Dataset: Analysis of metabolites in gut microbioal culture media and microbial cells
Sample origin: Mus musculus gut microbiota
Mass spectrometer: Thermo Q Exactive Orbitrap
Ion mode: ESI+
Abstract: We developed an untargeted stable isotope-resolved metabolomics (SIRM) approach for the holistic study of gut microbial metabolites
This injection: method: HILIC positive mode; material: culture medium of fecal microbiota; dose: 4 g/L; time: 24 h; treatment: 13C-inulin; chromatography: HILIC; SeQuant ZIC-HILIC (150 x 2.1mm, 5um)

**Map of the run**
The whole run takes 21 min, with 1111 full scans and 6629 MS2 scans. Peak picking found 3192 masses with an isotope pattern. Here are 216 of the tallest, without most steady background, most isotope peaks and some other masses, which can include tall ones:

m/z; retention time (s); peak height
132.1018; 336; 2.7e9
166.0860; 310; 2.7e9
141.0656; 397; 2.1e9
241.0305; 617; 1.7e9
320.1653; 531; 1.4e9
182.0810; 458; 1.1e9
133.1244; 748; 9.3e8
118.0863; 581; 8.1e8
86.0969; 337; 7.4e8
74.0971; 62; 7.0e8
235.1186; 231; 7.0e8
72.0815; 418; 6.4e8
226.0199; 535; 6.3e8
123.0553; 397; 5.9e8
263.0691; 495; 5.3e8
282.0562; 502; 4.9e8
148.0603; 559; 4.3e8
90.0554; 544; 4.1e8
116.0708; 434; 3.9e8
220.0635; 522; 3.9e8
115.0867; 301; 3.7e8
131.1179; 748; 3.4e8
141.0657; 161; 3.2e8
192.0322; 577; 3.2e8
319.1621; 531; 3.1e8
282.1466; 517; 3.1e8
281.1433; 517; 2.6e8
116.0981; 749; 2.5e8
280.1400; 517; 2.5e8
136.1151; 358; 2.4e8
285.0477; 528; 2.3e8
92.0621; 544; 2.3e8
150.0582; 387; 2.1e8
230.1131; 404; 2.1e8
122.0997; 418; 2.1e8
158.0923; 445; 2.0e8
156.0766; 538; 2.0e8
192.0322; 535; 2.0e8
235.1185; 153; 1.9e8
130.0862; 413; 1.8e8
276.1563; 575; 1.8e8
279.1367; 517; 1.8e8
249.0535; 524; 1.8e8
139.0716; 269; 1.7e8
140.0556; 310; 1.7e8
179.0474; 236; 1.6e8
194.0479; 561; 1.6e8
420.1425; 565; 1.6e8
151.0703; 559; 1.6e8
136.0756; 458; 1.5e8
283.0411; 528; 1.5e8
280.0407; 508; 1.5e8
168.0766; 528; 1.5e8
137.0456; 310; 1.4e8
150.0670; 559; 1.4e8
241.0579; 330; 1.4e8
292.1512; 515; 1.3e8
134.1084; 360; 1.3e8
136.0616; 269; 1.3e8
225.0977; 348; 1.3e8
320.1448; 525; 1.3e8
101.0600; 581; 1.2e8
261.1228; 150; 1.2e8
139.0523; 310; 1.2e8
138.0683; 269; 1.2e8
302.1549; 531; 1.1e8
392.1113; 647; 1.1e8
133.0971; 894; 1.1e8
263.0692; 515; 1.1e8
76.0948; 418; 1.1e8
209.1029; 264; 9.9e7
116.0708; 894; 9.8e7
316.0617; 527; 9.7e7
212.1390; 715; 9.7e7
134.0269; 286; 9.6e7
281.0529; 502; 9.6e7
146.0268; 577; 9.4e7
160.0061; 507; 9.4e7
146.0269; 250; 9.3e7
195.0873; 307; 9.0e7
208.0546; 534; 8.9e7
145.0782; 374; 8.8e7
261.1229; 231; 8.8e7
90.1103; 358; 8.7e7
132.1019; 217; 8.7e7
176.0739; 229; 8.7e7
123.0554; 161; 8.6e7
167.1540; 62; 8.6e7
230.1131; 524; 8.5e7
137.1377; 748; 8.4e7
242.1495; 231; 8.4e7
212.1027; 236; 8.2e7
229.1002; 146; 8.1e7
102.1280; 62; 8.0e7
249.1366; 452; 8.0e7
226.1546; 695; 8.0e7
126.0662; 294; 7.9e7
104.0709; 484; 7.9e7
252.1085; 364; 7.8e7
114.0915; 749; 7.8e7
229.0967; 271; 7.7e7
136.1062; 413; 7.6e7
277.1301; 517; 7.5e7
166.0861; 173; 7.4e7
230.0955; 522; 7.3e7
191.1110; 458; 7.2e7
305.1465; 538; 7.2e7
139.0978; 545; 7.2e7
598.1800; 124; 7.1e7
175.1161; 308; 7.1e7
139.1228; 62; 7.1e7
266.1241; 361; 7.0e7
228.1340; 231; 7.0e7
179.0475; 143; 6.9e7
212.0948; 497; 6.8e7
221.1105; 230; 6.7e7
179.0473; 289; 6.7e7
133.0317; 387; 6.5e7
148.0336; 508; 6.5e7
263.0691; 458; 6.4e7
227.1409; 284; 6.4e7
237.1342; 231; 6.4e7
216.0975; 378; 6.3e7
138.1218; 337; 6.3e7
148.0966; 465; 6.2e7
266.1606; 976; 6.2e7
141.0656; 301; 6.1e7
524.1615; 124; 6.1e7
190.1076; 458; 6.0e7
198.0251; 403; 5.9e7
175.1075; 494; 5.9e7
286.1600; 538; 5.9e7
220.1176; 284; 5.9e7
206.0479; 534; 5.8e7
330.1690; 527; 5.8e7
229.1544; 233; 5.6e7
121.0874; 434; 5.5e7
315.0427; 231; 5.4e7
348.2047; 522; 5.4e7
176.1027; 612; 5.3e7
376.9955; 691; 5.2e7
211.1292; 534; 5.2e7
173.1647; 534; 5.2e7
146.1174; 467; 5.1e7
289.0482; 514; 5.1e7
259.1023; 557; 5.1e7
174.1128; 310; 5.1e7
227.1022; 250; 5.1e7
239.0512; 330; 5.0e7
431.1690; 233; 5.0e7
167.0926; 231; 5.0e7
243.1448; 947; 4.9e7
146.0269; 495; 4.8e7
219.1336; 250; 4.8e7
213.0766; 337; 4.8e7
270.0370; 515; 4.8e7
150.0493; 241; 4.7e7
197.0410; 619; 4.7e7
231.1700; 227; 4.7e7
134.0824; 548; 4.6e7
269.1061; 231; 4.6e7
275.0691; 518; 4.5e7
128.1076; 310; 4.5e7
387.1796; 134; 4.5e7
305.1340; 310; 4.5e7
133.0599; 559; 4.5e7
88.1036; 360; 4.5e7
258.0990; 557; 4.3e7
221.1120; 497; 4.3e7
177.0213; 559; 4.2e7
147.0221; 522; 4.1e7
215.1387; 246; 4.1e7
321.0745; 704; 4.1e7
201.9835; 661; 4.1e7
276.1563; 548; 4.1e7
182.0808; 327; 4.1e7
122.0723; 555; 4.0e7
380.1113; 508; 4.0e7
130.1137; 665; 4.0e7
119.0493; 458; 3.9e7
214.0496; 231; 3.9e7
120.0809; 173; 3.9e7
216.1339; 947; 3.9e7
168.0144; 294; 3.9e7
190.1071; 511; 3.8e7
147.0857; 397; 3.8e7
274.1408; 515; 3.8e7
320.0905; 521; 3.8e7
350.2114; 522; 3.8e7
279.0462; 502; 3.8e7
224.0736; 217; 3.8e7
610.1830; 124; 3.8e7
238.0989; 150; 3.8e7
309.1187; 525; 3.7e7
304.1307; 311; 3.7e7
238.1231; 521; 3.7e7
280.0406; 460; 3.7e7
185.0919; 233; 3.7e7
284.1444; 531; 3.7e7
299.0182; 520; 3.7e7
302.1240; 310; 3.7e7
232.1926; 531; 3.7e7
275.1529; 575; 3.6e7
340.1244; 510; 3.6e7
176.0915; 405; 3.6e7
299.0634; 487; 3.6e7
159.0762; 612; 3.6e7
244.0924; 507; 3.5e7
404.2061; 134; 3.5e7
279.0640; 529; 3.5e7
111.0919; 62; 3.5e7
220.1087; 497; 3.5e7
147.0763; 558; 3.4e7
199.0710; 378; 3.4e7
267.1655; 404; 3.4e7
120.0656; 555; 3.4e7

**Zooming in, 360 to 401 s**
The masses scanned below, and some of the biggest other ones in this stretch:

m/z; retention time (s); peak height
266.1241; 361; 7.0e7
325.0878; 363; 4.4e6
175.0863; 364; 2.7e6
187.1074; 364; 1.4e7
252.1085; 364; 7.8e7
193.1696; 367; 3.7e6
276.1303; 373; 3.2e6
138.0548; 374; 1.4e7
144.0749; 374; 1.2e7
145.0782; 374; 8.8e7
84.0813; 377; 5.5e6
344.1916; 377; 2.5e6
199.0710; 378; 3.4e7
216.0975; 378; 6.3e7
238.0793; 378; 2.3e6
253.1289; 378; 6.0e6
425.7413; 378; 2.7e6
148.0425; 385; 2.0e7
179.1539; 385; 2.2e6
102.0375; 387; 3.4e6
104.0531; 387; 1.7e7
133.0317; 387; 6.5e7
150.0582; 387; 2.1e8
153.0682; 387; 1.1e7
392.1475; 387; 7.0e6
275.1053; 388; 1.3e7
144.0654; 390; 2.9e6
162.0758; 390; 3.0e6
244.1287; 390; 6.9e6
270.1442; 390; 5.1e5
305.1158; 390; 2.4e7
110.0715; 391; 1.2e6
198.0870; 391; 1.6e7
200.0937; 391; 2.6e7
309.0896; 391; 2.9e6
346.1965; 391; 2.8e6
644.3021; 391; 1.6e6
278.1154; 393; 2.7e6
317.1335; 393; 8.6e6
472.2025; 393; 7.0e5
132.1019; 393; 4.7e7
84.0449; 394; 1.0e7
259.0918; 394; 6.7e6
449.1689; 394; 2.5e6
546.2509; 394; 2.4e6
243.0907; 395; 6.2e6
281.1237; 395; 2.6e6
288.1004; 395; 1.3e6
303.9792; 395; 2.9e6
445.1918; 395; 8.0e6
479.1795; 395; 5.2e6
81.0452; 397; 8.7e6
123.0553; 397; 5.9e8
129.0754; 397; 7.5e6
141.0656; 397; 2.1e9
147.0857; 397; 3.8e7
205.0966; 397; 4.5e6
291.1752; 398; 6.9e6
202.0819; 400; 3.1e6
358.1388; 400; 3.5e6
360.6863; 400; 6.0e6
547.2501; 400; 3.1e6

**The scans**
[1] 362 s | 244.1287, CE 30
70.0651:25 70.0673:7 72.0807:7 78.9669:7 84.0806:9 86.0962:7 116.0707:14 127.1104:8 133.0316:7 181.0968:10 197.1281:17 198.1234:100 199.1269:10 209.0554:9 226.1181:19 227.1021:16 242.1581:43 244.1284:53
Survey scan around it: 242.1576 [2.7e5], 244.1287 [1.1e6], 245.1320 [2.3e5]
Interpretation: Likely formula C10H17N3O4 ([M+H]+, ion C10H18N3O4+). (p = 0.83). Class: Carboxylic acids and derivatives.
Assigned peaks:
244.1284: C10H18N3O4+ (precursor)
227.1021: C10H15N2O4+ loss of NH3
226.1181: C10H16N3O3+ loss of H2O
198.1234: C9H16N3O2+ loss of CH2O2
181.0968: C9H13N2O2+ loss of CH5NO2
116.0707: C5H10NO2+
86.0962: C5H12N+
84.0806: C5H10N+
72.0807: C4H10N+
70.0651: C4H8N+

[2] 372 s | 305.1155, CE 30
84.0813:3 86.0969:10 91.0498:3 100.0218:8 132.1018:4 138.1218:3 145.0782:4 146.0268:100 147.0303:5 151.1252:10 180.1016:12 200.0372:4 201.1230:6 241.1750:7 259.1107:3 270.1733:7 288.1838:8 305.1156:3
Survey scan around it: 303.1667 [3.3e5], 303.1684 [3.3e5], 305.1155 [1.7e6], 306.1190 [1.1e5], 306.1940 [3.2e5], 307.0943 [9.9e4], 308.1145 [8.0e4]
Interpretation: Likely formula C12H20N2O5S ([M+H]+, ion C12H21N2O5S+). (p = 0.91).
Assigned peaks:
305.1156: C12H21N2O5S+ (precursor)
201.1230: C9H17N2O3+
200.0372: C8H10NO3S+
180.1016: C10H14NO2+
146.0268: C5H8NO2S+
132.1018: C6H14NO2+
100.0218: C4H6NS+
86.0969: C5H12N+

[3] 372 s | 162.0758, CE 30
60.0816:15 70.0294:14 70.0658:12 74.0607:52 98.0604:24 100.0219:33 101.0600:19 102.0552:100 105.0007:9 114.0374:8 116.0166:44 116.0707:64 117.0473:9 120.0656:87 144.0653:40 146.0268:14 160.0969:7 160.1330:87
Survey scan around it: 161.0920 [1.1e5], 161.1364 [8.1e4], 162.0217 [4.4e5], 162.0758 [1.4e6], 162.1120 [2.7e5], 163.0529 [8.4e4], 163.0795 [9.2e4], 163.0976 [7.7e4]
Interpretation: Likely formula C6H11NO4 ([M+H]+, ion C6H12NO4+). (p = 0.99).
Assigned peaks:
144.0653: C6H10NO3+ loss of H2O
120.0656: C4H10NO3+ loss of C2H2O
116.0707: C5H10NO2+ loss of CH2O2
102.0552: C4H8NO2+ loss of C2H4O2
101.0600: C5H9O2+ loss of CH3NO2
98.0604: C5H8NO+ loss of CH2O2 + H2O
74.0607: C3H8NO+ loss of C3H4O3
70.0658: C4H8N+ loss of C2H4O4
70.0294: C3H4NO+ loss of C3H8O3
60.0816: C3H10N+

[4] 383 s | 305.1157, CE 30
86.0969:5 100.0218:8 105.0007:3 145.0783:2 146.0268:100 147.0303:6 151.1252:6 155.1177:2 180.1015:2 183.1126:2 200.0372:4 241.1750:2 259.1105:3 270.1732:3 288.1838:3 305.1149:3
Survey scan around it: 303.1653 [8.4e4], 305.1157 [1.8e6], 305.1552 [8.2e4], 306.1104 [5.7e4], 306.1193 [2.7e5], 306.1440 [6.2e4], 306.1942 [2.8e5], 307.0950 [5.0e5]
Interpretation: Likely formula C12H20N2O5S ([M+H]+, ion C12H21N2O5S+). (p = 0.96). Class: Carboxylic acids and derivatives.
Assigned peaks:
305.1149: C12H21N2O5S+ (precursor)
146.0268: C5H8NO2S+
100.0218: C4H6NS+
86.0969: C5H12N+

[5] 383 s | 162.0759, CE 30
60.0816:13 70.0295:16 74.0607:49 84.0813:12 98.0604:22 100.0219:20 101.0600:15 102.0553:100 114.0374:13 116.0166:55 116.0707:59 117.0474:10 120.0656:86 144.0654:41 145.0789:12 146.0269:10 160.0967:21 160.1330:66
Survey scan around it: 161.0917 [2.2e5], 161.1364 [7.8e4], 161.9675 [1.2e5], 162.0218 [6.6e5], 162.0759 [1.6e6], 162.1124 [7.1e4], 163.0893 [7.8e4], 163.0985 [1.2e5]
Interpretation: Likely formula C6H11NO4 ([M+H]+, ion C6H12NO4+). (p = 0.99).
Assigned peaks:
144.0654: C6H10NO3+ loss of H2O
120.0656: C4H10NO3+ loss of C2H2O
116.0707: C5H10NO2+ loss of CH2O2
102.0553: C4H8NO2+ loss of C2H4O2
101.0600: C5H9O2+ loss of CH3NO2
98.0604: C5H8NO+ loss of CH2O2 + H2O
84.0813: C5H10N+ loss of CH2O4
74.0607: C3H8NO+ loss of C3H4O3
70.0295: C3H4NO+ loss of C3H8O3
60.0816: C3H10N+

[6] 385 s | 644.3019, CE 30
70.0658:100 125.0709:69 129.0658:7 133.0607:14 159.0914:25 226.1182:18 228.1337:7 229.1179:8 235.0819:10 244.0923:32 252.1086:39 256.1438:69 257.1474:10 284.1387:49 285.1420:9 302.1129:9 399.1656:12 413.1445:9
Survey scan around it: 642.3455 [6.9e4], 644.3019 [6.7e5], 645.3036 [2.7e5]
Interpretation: Likely formula C30H41N7O9 ([M+H]+, ion C30H42N7O9+). (p = 0.98). Class: Polypeptides.
Assigned peaks:
302.1129: C15H16N3O4+
284.1387: C16H18N3O2+
256.1438: C15H18N3O+
244.0923: C9H14N3O5+
229.1179: C10H17N2O4+
228.1337: C10H18N3O3+
226.1182: C10H16N3O3+
159.0914: C10H11N2+
133.0607: C4H9N2O3+
129.0658: C5H9N2O2+
125.0709: C6H9N2O+
70.0658: C4H8N+
Chance of each structure for C30H41N7O9 [M+H]+:
0.19 CC(C)C(NC(=O)C(CCC(N)=O)NC(=O)C(CC(=O)O)NC(=O)C(Cc1c[nH]c2ccccc12)NC(=O)C1CCCN1)C(=O)O (in silico)
0.81 not listed

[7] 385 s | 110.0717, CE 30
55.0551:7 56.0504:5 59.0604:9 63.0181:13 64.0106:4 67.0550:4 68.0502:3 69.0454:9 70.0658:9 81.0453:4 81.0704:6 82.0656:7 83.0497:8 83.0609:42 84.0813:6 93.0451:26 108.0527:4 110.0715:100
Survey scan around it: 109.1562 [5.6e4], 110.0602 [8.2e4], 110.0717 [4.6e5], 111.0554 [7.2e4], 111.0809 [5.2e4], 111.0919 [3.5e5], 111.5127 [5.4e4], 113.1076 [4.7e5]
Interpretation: Likely formula C5H7N3 ([M+H]+, ion C5H8N3+). (p = 0.87).
Assigned peaks:
110.0715: C5H8N3+ (precursor)
93.0451: C5H5N2+ loss of NH3
83.0609: C4H7N2+ loss of HCN
81.0453: C4H5N2+ loss of CH3N
70.0658: C4H8N+ loss of CN2
69.0454: C3H5N2+ loss of C2H3N
68.0502: C4H6N+ loss of CH2N2
56.0504: C3H6N+ loss of C2H2N2
55.0551: C4H7+ loss of CHN3

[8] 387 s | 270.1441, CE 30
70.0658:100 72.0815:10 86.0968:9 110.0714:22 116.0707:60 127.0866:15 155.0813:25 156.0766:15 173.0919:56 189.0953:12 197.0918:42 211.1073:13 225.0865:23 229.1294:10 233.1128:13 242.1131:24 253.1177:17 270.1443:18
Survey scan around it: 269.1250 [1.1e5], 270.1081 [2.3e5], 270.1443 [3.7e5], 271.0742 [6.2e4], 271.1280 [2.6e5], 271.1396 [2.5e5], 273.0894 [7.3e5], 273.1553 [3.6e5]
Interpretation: [M+H]+ of C12H19N3O4; probably Pro-Gly-Pro, O=C(NCC(=O)N1CCCC1C(=O)O)C1CCCN1 or a near isomer. (p = 0.77).
Assigned peaks:
270.1443: C12H20N3O4+ (precursor)
253.1177: C12H17N2O4+ loss of NH3
242.1131: C10H16N3O4+ loss of C2H4
225.0865: C10H13N2O4+ loss of C2H7N
211.1073: C10H15N2O3+ loss of C2H5NO
197.0918: C9H13N2O3+ loss of C3H7NO
173.0919: C7H13N2O3+ loss of C5H7NO
156.0766: C6H10N3O2+
155.0813: C7H11N2O2+
127.0866: C6H11N2O+
116.0707: C5H10NO2+
110.0714: C5H8N3+
86.0968: C5H12N+
72.0815: C4H10N+
70.0658: C4H8N+
Chance of each structure for C12H19N3O4 [M+H]+:
0.30 Pro-Gly-Pro, O=C(NCC(=O)N1CCCC1C(=O)O)C1CCCN1
0.70 not listed

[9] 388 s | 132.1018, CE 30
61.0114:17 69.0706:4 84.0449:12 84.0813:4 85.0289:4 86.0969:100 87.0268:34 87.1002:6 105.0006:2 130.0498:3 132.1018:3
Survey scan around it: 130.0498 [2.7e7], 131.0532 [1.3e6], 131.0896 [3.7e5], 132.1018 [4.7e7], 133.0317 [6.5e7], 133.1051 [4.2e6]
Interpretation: Likely formula C6H13NO2 ([M+H]+, ion C6H14NO2+). (p = 0.96).
Assigned peaks:
132.1018: C6H14NO2+ (precursor)
86.0969: C5H12N+ loss of CH2O2
84.0813: C5H10N+ loss of CH4O2
84.0449: C4H6NO+
Chance of each structure for C6H13NO2 [M+H]+:
0.28 Leucine, CC(C)CC(N)C(=O)O
0.13 Isoleucine, CCC(C)C(N)C(=O)O
0.03 Norleucine, CCCCC(N)C(=O)O
0.56 not listed

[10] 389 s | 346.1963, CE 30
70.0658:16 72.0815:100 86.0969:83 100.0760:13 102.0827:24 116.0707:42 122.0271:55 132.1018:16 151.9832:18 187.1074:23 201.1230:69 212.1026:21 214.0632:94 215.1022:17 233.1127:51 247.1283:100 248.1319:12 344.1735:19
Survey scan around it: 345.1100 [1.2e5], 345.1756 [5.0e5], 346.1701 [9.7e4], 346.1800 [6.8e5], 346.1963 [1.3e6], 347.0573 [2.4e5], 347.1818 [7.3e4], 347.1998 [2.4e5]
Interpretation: Ion formula probably C15H28N3O6+. The call may need more than this one scan. (p = 0.66).
Assigned peaks:
247.1283: C10H19N2O5+ loss of C5H9NO
233.1127: C9H17N2O5+
215.1022: C9H15N2O4+
212.1026: C9H14N3O3+
201.1230: C9H17N2O3+
187.1074: C8H15N2O3+
132.1018: C6H14NO2+
116.0707: C5H10NO2+
100.0760: C5H10NO+
86.0969: C5H12N+
72.0815: C4H10N+
70.0658: C4H8N+

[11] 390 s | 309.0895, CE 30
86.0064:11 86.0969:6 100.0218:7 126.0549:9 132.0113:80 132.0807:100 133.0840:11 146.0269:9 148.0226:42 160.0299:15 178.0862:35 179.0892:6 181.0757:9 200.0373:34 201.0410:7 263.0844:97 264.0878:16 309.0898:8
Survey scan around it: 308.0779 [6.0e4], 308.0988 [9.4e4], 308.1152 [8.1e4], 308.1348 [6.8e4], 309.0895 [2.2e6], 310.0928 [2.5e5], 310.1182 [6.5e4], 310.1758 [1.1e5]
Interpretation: Ion formula probably C14H17N2O4S+. Another ion of the same compound would help confirm this. (p = 0.72).
Assigned peaks:
309.0898: C14H17N2O4S+ (precursor)
263.0844: C13H15N2O2S+ loss of CH2O2
200.0373: C8H10NO3S+
181.0757: C12H9N2+
178.0862: C10H12NO2+
148.0226: C8H6NS+
146.0269: C5H8NO2S+
132.0807: C9H10N+
132.0113: C4H6NO2S+
126.0549: C6H8NO2+
100.0218: C4H6NS+
86.0969: C5H12N+
86.0064: C3H4NS+

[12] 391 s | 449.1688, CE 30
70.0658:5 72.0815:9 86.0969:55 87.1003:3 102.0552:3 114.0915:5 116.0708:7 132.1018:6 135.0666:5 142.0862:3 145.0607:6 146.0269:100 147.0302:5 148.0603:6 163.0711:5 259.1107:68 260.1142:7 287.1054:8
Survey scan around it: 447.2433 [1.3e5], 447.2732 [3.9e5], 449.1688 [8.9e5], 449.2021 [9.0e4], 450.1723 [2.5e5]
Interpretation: Fragments with one fitting formula: 145.0607 C5H9N2O3+, 135.0666 C6H7N4+, 132.1018 C6H14NO2+, 116.0708 C5H10NO2+, 114.0915 C6H12NO+, 86.0969 C5H12N+, 72.0815 C4H10N+. Commonly read as 86.0969 (leucine or isoleucine immonium), though other structures fit.

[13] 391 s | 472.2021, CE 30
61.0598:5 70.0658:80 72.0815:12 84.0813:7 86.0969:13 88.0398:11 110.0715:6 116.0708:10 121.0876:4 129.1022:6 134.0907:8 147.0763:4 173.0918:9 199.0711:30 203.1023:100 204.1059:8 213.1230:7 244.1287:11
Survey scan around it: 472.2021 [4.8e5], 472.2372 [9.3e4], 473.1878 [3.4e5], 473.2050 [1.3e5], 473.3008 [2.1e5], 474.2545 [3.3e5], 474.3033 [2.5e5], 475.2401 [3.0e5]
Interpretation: Fragments with one fitting formula: 173.0918 C7H13N2O3+, 129.1022 C6H13N2O+, 116.0708 C5H10NO2+, 110.0715 C5H8N3+, 88.0398 C3H6NO2+, 86.0969 C5H12N+, 84.0813 C5H10N+, 72.0815 C4H10N+, 70.0658 C4H8N+. Commonly read as 70.0658 (proline immonium), though other structures fit.

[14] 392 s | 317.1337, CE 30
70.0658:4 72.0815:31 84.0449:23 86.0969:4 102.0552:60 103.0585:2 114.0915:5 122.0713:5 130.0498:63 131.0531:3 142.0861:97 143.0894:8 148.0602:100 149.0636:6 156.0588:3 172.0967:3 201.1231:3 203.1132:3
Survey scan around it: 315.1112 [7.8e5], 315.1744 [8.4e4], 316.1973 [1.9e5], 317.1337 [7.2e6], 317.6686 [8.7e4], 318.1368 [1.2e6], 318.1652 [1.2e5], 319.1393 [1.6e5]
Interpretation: Likely formula C13H20N2O7 ([M+H]+, ion C13H21N2O7+). (p = 0.97). Class: Carboxylic acids and derivatives.
Assigned peaks:
148.0602: C5H10NO4+
142.0861: C7H12NO2+
130.0498: C5H8NO3+
114.0915: C6H12NO+
102.0552: C4H8NO2+
84.0449: C4H6NO+
72.0815: C4H10N+
Chance of each structure for C13H20N2O7 [M+H]+:
0.12 CC(=O)C(=O)NC(C(=O)NC(CCC(=O)O)C(=O)O)C(C)C (in silico)
0.88 not listed

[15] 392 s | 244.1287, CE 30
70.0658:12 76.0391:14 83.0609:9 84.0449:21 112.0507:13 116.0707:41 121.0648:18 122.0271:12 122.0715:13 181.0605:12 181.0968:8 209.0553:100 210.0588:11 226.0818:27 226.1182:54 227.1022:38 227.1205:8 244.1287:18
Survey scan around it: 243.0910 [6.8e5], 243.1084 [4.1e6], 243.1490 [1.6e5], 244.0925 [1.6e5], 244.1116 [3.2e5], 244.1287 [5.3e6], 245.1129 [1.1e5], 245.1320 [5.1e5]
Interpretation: Likely formula C10H17N3O4 ([M+H]+, ion C10H18N3O4+). (p = 0.96).
Assigned peaks:
244.1287: C10H18N3O4+ (precursor)
227.1022: C10H15N2O4+ loss of NH3
226.1182: C10H16N3O3+ loss of H2O
181.0968: C9H13N2O2+ loss of CH5NO2
181.0605: C8H9N2O3+
122.0715: C6H8N3+
121.0648: C8H9O+
116.0707: C5H10NO2+
112.0507: C4H6N3O+
84.0449: C4H6NO+
83.0609: C4H7N2+
76.0391: C2H6NO2+
70.0658: C4H8N+
Chance of each structure for C10H17N3O4 [M+H]+:
0.23 glutaminylproline, NC(=O)CCC(N)C(=O)N1CCCC1C(=O)O
0.77 not listed

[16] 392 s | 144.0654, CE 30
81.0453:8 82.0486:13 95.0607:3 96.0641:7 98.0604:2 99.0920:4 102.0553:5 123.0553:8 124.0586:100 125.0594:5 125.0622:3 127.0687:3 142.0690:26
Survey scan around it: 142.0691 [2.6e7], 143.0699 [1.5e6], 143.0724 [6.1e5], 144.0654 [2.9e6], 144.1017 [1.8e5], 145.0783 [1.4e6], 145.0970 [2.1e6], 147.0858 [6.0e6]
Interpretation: Composition C6H10NO3+; not identified further. Another ion of the same compound would help confirm this. Some main peaks are unassigned, so the spectrum may be mixed.

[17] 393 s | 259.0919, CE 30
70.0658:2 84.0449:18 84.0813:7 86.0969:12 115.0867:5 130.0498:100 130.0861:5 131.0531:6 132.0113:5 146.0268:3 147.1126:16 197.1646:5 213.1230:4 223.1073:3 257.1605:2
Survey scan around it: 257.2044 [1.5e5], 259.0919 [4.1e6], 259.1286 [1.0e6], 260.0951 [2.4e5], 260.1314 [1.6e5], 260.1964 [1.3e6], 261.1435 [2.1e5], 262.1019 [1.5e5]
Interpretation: Composition C10H15N2O6+; not identified further. (p = 1.00).
Assigned peaks:
130.0861: C6H12NO2+
130.0498: C5H8NO3+
115.0867: C5H11N2O+
86.0969: C5H12N+
84.0813: C5H10N+
84.0449: C4H6NO+

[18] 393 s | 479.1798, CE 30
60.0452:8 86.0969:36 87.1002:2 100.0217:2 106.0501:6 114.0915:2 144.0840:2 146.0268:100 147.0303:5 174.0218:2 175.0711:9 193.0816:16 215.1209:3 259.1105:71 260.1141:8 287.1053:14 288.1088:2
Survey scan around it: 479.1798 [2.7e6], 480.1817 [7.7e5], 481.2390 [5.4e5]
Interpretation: Fragments with one fitting formula: 106.0501 C3H8NO3+, 86.0969 C5H12N+. Commonly read as 86.0969 (leucine or isoleucine immonium), though other structures fit. Tentative formulas, best first: C18H31N4O9S+ 0.08.

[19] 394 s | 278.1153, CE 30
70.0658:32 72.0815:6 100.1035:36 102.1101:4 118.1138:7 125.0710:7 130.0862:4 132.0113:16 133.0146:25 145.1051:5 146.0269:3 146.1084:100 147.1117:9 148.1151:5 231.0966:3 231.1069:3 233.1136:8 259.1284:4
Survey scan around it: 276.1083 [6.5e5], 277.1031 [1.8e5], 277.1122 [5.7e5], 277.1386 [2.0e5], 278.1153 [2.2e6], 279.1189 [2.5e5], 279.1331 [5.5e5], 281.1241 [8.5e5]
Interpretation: Fragments with one fitting formula: 125.0710 C6H9N2O+, 72.0815 C4H10N+, 70.0658 C4H8N+. Commonly read as 70.0658 (proline immonium), though other structures fit.

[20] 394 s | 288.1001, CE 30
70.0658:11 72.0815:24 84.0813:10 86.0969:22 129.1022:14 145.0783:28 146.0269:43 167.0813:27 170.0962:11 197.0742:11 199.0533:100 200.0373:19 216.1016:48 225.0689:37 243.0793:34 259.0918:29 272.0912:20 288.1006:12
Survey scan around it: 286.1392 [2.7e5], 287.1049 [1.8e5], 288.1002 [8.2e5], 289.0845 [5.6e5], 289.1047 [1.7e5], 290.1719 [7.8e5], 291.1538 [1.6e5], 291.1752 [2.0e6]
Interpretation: Mass differences fit CH3NO to 243.0793. Fragments with one fitting formula: 170.0962 C12H12N+, 129.1022 C6H13N2O+, 86.0969 C5H12N+, 84.0813 C5H10N+, 72.0815 C4H10N+, 70.0658 C4H8N+. Commonly read as 86.0969 (leucine or isoleucine immonium), though other structures fit.

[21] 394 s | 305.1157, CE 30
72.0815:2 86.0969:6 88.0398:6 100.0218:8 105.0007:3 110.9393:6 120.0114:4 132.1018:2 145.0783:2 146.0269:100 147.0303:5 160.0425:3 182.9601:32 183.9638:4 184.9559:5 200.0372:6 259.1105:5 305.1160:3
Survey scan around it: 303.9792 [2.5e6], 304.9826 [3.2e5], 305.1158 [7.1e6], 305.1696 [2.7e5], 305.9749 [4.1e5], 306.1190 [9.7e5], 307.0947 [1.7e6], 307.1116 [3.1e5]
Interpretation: Likely formula C12H20N2O5S ([M+H]+, ion C12H21N2O5S+). (p = 0.94).
Assigned peaks:
305.1160: C12H21N2O5S+ (precursor)
259.1105: C11H19N2O3S+ loss of CH2O2
200.0372: C8H10NO3S+
146.0269: C5H8NO2S+
100.0218: C4H6NS+
88.0398: C3H6NO2+
86.0969: C5H12N+

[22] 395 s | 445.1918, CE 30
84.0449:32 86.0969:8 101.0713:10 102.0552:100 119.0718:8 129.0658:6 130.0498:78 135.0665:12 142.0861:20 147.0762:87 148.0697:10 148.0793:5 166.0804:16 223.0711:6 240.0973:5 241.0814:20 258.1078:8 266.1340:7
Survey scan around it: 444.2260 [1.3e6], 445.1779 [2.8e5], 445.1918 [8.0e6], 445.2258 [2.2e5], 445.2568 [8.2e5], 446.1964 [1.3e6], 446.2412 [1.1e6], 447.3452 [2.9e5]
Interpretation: Reads as magnesium adduct ion (MgC16H36NO9Cl+). (p = 0.55)

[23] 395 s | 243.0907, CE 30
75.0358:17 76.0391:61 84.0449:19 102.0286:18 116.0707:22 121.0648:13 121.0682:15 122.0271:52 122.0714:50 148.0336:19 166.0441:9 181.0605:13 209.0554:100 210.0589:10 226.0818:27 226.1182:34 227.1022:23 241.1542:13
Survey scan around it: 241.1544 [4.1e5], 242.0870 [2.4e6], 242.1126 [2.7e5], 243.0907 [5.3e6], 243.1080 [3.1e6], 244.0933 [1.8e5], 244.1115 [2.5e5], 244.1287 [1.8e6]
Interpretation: Fragments with one fitting formula: 122.0714 C6H8N3+, 121.0648 C8H9O+, 116.0707 C5H10NO2+, 84.0449 C4H6NO+, 76.0391 C2H6NO2+. Commonly read as 84.0449 (glutamate or glutamine fragment), though other structures fit.

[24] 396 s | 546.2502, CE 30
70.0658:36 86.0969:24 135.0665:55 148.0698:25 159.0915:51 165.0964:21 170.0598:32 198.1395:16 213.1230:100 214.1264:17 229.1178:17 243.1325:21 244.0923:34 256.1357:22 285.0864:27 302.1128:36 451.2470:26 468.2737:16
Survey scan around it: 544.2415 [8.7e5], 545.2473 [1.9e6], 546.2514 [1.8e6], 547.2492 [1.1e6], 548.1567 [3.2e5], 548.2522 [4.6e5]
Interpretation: Fragments with one fitting formula: 159.0915 C10H11N2+, 135.0665 C6H7N4+, 86.0969 C5H12N+, 70.0658 C4H8N+. Commonly read as 159.0915 (tryptophan immonium), 86.0969 (leucine or isoleucine immonium), 70.0658 (proline immonium), though other structures fit.

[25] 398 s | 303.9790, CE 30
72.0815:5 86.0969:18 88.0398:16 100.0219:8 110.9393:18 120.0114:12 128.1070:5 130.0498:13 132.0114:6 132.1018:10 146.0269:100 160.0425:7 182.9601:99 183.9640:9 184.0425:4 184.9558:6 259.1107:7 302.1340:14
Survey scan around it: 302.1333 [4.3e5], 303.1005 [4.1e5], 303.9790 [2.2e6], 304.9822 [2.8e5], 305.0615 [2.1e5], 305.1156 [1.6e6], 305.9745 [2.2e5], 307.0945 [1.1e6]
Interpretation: Fragments with one fitting formula: 88.0398 C3H6NO2+, 86.0969 C5H12N+. Commonly read as 86.0969 (leucine or isoleucine immonium), though other structures fit.

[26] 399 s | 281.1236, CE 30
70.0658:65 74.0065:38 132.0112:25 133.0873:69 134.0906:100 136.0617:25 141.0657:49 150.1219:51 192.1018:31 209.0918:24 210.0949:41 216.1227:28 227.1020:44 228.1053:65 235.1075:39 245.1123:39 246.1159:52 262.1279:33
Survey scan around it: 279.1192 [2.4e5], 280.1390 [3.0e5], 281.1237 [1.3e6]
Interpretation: Fragments with one fitting formula: 141.0657 C6H9N2O2+, 136.0617 C5H6N5+, 70.0658 C4H8N+. Commonly read as 136.0617 (protonated adenine), 70.0658 (proline immonium), though other structures fit.

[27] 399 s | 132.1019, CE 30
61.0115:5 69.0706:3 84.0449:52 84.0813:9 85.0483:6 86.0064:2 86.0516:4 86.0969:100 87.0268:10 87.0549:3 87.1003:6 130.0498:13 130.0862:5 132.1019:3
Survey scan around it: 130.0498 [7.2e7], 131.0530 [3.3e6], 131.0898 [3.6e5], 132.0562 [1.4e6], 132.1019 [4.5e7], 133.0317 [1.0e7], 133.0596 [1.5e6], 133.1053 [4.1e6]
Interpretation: Likely formula C6H13NO2 ([M+H]+, ion C6H14NO2+). (p = 0.94). Class: Carboxylic acids and derivatives.
Assigned peaks:
132.1019: C6H14NO2+ (precursor)
86.0969: C5H12N+ loss of CH2O2
84.0813: C5H10N+ loss of CH4O2
84.0449: C4H6NO+
Chance of each structure for C6H13NO2 [M+H]+:
0.31 Leucine, CC(C)CC(N)C(=O)O
0.05 Isoleucine, CCC(C)C(N)C(=O)O
0.64 not listed

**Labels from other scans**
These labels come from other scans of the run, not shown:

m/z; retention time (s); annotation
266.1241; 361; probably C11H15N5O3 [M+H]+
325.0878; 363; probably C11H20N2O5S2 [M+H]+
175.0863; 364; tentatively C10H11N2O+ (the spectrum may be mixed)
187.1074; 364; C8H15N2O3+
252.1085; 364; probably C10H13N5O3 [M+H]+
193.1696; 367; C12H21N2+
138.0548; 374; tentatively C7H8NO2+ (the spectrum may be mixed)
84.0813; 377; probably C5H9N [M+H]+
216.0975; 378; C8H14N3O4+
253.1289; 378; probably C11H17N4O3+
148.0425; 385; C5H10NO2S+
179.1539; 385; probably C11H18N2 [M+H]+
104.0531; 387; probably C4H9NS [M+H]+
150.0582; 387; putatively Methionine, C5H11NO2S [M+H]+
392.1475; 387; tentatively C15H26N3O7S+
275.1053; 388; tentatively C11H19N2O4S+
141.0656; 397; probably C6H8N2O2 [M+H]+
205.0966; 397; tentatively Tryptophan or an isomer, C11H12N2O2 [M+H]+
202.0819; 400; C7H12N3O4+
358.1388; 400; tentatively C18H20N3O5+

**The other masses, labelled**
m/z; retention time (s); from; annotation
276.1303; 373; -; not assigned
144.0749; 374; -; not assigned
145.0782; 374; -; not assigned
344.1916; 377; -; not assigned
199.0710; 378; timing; probably [M+H-NH3]+ of the molecule that gives 216.0975 (C8H13N3O4)
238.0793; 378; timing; probably [M+Na]+ of the molecule that gives 216.0975 (C8H13N3O4)
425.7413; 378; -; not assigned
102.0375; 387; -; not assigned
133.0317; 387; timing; probably [M+H-NH3]+ of the molecule that gives 150.0582 (putatively Methionine)
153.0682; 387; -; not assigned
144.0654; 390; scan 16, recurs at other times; probably C6H10NO3+ (the spectrum may be mixed) (perhaps background, or a peak's tail)
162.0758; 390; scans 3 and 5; probably C6H11NO4 [M+H]+
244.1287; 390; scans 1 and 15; probably C10H17N3O4 [M+H]+
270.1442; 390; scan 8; likely Pro-Gly-Pro or an isomer, C12H19N3O4 [M+H]+
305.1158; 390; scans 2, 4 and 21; probably C12H20N2O5S [M+H]+
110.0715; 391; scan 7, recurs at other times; probably C5H7N3 [M+H]+ (perhaps background, or a peak's tail)
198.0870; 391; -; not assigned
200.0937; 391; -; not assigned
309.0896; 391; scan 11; tentatively C14H17N2O4S+
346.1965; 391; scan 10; tentatively C15H28N3O6+
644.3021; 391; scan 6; probably C30H41N7O9 [M+H]+
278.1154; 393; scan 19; not assigned
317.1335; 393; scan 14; probably C13H20N2O7 [M+H]+
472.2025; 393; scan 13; not assigned
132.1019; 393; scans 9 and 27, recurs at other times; probably C6H13NO2 [M+H]+ (perhaps background, or a peak's tail)
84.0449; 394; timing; probably an in-source fragment of the molecule that gives 317.1335 (C13H20N2O7)
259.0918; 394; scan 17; C10H15N2O6+
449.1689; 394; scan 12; not assigned
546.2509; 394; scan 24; not assigned
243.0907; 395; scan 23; not assigned
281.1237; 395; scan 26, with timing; probably [2M+H]+ of the molecule that gives 141.0656 (C6H8N2O2)
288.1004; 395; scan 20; not assigned
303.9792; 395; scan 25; not assigned
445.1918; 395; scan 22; probably a magnesium adduct ion
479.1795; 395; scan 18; not assigned
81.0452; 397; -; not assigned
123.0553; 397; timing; probably [M+H-H2O]+ of the molecule that gives 141.0656 (C6H8N2O2)
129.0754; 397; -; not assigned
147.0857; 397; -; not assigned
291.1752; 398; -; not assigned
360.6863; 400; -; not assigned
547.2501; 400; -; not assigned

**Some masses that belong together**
- At 378 s, 3 masses probably come from one molecule, C8H13N3O4: 216.0975 [M+H]+, 238.0793 [M+Na]+ and 199.0710 [M+H-NH3]+.
- At 387 s, 2 masses probably come from one molecule, putatively Methionine (C5H11NO2S): 150.0582 [M+H]+ and 133.0317 [M+H-NH3]+.
- At 393 s, 2 masses probably come from one molecule, C13H20N2O7: 317.1335 [M+H]+ and 84.0449 fragment.
- At 397 s, 3 masses probably come from one molecule, C6H8N2O2: 141.0656 [M+H]+, 123.0553 [M+H-H2O]+ and 281.1237 [2M+H]+.